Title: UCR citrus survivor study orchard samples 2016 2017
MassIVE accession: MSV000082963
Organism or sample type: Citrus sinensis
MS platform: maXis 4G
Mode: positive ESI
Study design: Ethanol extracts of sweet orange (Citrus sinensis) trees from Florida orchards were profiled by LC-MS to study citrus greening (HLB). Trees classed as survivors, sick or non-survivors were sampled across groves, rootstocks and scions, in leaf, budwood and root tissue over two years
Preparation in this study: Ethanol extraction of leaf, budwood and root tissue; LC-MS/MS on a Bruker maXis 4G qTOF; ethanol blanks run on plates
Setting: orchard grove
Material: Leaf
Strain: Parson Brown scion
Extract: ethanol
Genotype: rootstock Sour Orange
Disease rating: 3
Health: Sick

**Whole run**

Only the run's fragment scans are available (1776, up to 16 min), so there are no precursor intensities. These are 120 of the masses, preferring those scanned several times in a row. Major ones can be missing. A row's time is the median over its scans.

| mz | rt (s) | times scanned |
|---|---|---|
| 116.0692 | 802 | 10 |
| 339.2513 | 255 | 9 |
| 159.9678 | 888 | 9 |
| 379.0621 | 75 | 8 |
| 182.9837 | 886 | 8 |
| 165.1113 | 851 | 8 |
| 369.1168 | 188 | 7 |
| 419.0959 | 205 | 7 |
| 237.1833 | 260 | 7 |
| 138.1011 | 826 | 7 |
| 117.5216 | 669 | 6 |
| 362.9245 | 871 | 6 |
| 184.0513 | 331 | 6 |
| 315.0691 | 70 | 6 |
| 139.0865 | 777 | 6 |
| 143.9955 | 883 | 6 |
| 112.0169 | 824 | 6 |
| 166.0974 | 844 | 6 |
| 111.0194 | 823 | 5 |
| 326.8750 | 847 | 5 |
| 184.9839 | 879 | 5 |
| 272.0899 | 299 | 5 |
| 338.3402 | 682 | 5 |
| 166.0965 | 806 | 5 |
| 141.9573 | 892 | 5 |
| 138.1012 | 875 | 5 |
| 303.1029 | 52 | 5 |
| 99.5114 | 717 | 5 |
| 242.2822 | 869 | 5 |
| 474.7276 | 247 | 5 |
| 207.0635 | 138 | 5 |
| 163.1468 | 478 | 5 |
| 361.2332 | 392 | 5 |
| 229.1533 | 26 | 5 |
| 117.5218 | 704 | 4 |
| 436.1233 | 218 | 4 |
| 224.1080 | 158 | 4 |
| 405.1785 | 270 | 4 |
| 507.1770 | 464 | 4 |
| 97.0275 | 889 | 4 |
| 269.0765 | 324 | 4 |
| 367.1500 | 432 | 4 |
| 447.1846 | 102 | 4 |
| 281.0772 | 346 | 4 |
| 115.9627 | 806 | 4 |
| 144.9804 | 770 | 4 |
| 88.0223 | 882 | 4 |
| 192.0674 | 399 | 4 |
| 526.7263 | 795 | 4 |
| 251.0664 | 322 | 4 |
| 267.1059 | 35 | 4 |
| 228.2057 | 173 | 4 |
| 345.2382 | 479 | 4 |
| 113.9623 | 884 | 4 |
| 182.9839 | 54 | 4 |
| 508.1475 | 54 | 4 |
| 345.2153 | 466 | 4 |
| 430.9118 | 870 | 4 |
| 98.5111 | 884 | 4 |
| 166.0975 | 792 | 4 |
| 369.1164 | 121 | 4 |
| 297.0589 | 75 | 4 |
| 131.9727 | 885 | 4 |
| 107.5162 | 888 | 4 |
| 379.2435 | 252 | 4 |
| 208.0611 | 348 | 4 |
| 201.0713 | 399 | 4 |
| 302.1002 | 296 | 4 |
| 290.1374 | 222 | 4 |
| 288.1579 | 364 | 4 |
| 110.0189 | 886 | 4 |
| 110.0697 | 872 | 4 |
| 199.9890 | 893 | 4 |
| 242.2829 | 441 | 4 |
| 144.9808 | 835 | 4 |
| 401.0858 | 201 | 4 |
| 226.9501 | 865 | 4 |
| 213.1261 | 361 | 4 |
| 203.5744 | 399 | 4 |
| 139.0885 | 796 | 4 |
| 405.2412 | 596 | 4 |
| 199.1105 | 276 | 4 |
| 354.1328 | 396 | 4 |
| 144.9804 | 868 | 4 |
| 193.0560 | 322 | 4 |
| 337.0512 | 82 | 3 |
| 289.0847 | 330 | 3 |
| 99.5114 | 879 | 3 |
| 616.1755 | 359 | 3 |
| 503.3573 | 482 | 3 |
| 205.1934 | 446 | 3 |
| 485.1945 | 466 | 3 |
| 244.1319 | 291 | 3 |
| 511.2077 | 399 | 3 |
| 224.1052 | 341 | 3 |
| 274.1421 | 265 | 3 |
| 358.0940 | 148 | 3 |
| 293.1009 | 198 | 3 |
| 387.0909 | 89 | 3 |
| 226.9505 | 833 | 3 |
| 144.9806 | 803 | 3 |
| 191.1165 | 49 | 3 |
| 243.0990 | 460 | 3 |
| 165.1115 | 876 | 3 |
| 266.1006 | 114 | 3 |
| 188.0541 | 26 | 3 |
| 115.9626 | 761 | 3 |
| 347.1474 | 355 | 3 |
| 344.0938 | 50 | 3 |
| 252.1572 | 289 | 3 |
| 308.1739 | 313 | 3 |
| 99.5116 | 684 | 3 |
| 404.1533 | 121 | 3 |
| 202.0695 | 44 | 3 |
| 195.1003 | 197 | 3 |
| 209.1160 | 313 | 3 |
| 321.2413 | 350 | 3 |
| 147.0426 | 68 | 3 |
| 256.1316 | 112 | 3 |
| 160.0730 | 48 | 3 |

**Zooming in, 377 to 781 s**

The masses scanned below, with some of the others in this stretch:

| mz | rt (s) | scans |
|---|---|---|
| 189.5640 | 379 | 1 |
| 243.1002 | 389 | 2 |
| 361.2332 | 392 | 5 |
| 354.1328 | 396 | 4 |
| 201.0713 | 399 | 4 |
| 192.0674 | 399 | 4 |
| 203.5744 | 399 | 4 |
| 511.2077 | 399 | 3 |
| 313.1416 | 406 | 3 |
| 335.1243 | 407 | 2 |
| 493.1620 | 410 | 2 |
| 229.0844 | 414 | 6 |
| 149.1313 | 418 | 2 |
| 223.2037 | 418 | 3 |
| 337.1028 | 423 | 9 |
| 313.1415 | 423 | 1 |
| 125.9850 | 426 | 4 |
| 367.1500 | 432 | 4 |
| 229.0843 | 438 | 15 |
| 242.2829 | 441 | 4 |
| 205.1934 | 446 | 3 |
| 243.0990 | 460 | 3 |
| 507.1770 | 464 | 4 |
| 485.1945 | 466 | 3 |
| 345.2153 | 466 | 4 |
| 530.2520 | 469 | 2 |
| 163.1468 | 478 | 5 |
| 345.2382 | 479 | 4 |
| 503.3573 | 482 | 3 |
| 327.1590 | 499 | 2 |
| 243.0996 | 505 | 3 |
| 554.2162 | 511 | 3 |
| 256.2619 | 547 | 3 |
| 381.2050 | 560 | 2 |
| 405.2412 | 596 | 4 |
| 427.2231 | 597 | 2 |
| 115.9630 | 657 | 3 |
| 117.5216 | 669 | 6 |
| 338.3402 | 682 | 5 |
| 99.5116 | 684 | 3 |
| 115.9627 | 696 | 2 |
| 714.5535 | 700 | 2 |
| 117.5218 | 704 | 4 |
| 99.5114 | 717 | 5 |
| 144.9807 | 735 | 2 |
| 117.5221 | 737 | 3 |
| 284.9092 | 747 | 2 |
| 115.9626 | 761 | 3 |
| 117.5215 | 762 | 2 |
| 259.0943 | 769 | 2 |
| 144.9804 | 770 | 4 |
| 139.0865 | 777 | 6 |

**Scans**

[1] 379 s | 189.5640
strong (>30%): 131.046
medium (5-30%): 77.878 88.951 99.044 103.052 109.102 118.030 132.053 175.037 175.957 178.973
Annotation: No confident match or formula.

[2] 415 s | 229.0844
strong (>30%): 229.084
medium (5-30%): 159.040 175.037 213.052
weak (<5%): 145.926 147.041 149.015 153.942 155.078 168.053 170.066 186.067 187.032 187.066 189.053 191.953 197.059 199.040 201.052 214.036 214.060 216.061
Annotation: Composition C14H13O3+; not identified further. A better scan would help confirm this. Estimated probability 0.98.
Annotated peaks: 229.084 precursor; 214.060 C13H10O3+•; 213.052 C13H9O3+ (loss of CH4); 201.052 C12H9O3+ (loss of C2H4); 189.053 C11H9O3+ (loss of C3H4); 175.037 C10H7O3+ (loss of C4H6)

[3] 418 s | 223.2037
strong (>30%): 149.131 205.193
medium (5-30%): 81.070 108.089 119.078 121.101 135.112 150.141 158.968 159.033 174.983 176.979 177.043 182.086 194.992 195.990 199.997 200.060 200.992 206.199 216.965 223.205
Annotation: C15H27O+; most likely C15H26O as [M+H]+. No structure assigned. Estimated probability 0.77.
Annotated peaks: 223.205 precursor; 205.193 C15H25+ (loss of H2O); 149.131 C11H17+ (loss of C4H10O); 81.070 C6H9+
Candidates for C15H26O [M+H]+, with the chance of each: Patchoulol, CC1CCC2(O)C(C)(C)C3CCC2(C)C1C3 (0.24); not listed (0.76)

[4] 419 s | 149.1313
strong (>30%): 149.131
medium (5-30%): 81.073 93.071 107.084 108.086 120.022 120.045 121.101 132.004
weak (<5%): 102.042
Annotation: Composition C11H17+; not identified further. A better scan would help confirm this.

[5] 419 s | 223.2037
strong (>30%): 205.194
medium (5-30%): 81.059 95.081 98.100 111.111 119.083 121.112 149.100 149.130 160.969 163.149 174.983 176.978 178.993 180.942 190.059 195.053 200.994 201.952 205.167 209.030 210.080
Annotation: Tentatively Guaiol(-), CC1CCC(C(C)(C)O)CC2=C1CCC2C (C15H26O, [M+H]+). Estimated probability 0.57.
Annotated peaks: 205.194 C15H25+ (loss of H2O)
Candidates for C15H26O [M+H]+, with the chance of each: Guaiol(-), CC1CCC(C(C)(C)O)CC2=C1CCC2C (0.57); Patchoulol, CC1CCC2(O)C(C)(C)C3CCC2(C)C1C3 (0.06); 3,6-dimethyl-9-propan-2-yltricyclo[4.3.1.03,7]decan-4-ol, CC(C)C1CC2C3(C)CC1CC2(C)C(O)C3 (0.04); not listed (0.33)

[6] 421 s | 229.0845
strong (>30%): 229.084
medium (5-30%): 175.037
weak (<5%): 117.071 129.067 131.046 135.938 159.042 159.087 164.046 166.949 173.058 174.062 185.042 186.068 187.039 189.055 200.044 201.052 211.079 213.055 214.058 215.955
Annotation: C14H13O3+; most likely C14H12O3 as [M+H]+. No structure assigned. Estimated probability 0.80. Likely class: Coumarins and derivatives. A better scan would help confirm this.
Annotated peaks: 229.084 precursor; 201.052 C12H9O3+ (loss of C2H4); 175.037 C10H7O3+ (loss of C4H6); 173.058 C11H9O2+ (loss of C3H4O); 159.042 C10H7O2+ (loss of C4H6O)
Candidates for C14H12O3 [M+H]+, with the chance of each: Seselin, CC1(C)C=Cc2c(ccc3ccc(=O)oc23)O1 (0.08); angenomalin, C=C(C)C1Cc2c(ccc3ccc(=O)oc23)O1 (0.07); not listed (0.85)

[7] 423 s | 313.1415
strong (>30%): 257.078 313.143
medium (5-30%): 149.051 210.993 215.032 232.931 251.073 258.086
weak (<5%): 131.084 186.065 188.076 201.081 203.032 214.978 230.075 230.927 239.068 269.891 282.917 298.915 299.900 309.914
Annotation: Ranked ion formulas (unconfirmed): C19H21O4+, score 0.73. If right, neutral C19H20O4, [M+H]+. Assuming C19H21O4+: fragment formulas: 257.078 C15H13O4+, 239.068 C15H11O3+, 215.032 C12H7O4+, 203.032 C11H7O4+, 131.084 C10H11+. Precursor loses C4H8 to 257.078.

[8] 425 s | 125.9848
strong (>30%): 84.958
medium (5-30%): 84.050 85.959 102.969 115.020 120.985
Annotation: Reads as calcium adduct ion (CaC3H4NO2+). Estimated probability 0.65.

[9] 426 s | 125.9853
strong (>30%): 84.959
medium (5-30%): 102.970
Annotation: Reads as calcium adduct ion (CaC3H4NO2+). A better scan would help confirm this. Estimated probability 0.76.

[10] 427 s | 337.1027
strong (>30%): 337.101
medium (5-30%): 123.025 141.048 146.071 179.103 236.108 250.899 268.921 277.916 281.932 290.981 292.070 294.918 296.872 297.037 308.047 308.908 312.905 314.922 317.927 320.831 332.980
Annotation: Tentative composition C18H18NaO5+. This ion alone may not settle the call.

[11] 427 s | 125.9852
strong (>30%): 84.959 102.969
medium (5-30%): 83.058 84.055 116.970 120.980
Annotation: Reads as calcium adduct ion (CaC3H4NO2+). Estimated probability 0.65.

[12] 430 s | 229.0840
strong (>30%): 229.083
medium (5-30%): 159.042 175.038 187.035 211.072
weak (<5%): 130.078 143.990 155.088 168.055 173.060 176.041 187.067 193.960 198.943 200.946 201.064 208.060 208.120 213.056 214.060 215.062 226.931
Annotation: Composition C14H13O3+; not identified further. Estimated probability 1.00. Likely class: Coumarins and derivatives.
Annotated peaks: 229.083 precursor; 175.038 C10H7O3+ (loss of C4H6); 159.042 C10H7O2+ (loss of C4H6O)
Candidates, with the chance of each: Marmesin, CC(C)(O)C1Cc2cc3ccc(=O)oc3cc2O1 as [M+H-H2O]+ (0.25); CC1(C)Oc2ccc3ccc(=O)oc3c2CC1O as [M+H-H2O]+ (0.05); Aegelinol, CC1(C)Oc2cc3oc(=O)ccc3cc2CC1O as [M+H-H2O]+ (0.04); angenomalin, C=C(C)C1Cc2c(ccc3ccc(=O)oc23)O1 as [M+H]+ (0.03); not listed (0.63)

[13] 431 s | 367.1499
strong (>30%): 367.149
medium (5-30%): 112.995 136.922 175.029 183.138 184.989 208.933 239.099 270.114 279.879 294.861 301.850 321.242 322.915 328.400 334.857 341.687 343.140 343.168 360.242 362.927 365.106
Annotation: Tentative composition C20H24NaO5+. A better scan would help confirm this.

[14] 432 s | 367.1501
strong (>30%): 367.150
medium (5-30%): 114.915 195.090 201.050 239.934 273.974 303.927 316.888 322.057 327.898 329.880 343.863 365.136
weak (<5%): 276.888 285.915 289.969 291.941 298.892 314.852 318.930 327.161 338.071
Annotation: Tentative composition C20H24NaO5+. A better scan would help confirm this.

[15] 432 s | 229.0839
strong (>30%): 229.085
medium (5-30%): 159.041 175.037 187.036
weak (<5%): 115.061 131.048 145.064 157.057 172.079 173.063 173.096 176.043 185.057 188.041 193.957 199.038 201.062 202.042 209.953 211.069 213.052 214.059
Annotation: C14H13O3+; most likely C14H12O3 as [M+H]+. No structure assigned. A better scan would help confirm this. Estimated probability 0.80.
Annotated peaks: 229.085 precursor; 214.059 C13H10O3+•; 213.052 C13H9O3+ (loss of CH4); 199.038 C12H7O3+ (loss of C2H6); 185.057 C12H9O2+ (loss of C2H4O); 175.037 C10H7O3+ (loss of C4H6); 145.064 C10H9O+ (loss of C4H4O2); 131.048 C9H7O+ (loss of C5H6O2)
Candidates for C14H12O3 [M+H]+, with the chance of each: Seselin, CC1(C)C=Cc2c(ccc3ccc(=O)oc23)O1 (0.08); angenomalin, C=C(C)C1Cc2c(ccc3ccc(=O)oc23)O1 (0.07); not listed (0.85)

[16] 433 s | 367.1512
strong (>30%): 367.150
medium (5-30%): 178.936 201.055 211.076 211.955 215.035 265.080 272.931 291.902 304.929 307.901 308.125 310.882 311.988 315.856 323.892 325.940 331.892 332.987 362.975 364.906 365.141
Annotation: Tentative composition C20H24NaO5+. A better scan would help confirm this.

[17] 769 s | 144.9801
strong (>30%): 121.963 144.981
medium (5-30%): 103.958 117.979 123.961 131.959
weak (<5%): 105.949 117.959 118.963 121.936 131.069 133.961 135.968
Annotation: Reads as inorganic or metal-containing ion. Estimated probability 0.80.

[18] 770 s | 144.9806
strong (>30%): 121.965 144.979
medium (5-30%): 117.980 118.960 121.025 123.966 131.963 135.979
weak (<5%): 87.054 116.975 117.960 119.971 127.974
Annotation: Reads as inorganic or metal-containing ion. Estimated probability 0.80.

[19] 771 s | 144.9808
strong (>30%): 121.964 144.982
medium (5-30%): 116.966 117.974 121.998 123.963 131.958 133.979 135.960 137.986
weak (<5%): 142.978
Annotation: Reads as inorganic or metal-containing ion. Estimated probability 0.80.

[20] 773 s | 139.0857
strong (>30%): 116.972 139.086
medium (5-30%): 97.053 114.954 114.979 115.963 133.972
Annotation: C7H11N2O+; most likely C7H10N2O as [M+H]+. No structure assigned.

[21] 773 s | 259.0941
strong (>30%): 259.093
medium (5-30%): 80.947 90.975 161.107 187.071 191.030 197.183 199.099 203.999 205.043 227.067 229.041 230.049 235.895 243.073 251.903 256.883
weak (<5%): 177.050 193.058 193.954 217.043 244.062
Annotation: Tentative composition C15H15O4+. A better scan would help confirm this.

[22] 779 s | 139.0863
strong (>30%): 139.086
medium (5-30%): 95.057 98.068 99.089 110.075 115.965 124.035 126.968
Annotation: Tentative composition C7H11N2O+. A better scan would help confirm this.

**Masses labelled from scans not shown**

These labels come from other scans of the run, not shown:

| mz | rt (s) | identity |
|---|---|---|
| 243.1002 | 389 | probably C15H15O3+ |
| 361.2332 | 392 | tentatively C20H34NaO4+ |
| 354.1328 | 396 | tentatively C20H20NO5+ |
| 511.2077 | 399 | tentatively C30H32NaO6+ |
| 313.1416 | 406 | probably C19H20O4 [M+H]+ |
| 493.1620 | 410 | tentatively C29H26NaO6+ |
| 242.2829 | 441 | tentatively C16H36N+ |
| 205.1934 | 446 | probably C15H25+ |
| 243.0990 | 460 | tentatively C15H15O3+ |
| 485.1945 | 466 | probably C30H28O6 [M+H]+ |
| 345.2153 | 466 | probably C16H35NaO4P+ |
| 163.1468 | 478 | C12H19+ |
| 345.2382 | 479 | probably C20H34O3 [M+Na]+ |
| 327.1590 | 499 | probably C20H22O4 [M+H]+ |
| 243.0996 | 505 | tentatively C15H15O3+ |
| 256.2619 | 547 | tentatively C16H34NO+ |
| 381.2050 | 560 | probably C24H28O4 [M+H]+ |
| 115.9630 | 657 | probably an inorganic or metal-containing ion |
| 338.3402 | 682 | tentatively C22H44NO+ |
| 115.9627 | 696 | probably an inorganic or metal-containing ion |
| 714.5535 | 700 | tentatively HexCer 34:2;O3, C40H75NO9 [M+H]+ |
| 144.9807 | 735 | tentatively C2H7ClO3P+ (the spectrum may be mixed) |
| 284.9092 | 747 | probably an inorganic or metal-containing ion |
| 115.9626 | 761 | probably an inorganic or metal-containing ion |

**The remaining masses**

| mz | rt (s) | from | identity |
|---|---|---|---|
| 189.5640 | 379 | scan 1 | no label |
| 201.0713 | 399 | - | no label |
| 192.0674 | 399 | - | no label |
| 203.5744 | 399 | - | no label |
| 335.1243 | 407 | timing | probably [M+Na]+ of the molecule that gives 313.1416 (C19H20O4) |
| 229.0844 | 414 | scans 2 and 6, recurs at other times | probably C14H12O3 [M+H]+ (perhaps background, or a peak's tail) |
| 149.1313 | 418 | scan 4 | probably C11H17+ |
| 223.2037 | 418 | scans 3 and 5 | tentatively Guaiol(-), C15H26O [M+H]+ |
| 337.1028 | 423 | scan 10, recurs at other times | tentatively C18H18NaO5+ (perhaps background, or a peak's tail) |
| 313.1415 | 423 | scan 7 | no label |
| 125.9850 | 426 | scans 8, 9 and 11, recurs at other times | probably a calcium adduct ion (perhaps background, or a peak's tail) |
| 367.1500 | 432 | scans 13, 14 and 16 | tentatively C20H24NaO5+ |
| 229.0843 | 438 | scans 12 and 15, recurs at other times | probably C14H12O3 [M+H]+ (perhaps background, or a peak's tail) |
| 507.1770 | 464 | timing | probably [M+Na]+ of the molecule that gives 485.1945 (C30H28O6) |
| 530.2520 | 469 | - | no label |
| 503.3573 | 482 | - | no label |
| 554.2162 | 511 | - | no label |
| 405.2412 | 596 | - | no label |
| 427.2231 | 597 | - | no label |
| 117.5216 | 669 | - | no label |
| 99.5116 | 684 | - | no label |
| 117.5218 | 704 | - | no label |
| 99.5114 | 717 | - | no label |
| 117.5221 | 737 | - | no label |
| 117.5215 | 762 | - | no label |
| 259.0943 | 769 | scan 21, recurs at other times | tentatively C15H15O4+ (perhaps background, or a peak's tail) |
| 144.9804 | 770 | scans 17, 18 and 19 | probably an inorganic or metal-containing ion |
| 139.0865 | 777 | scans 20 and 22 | probably C7H10N2O [M+H]+ |

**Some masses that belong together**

- At 406 s, 2 masses probably come from one molecule, C19H20O4: 313.1416 [M+H]+ and 335.1243 [M+Na]+.
- At 466 s, 2 masses probably come from one molecule, C30H28O6: 485.1945 [M+H]+ and 507.1770 [M+Na]+.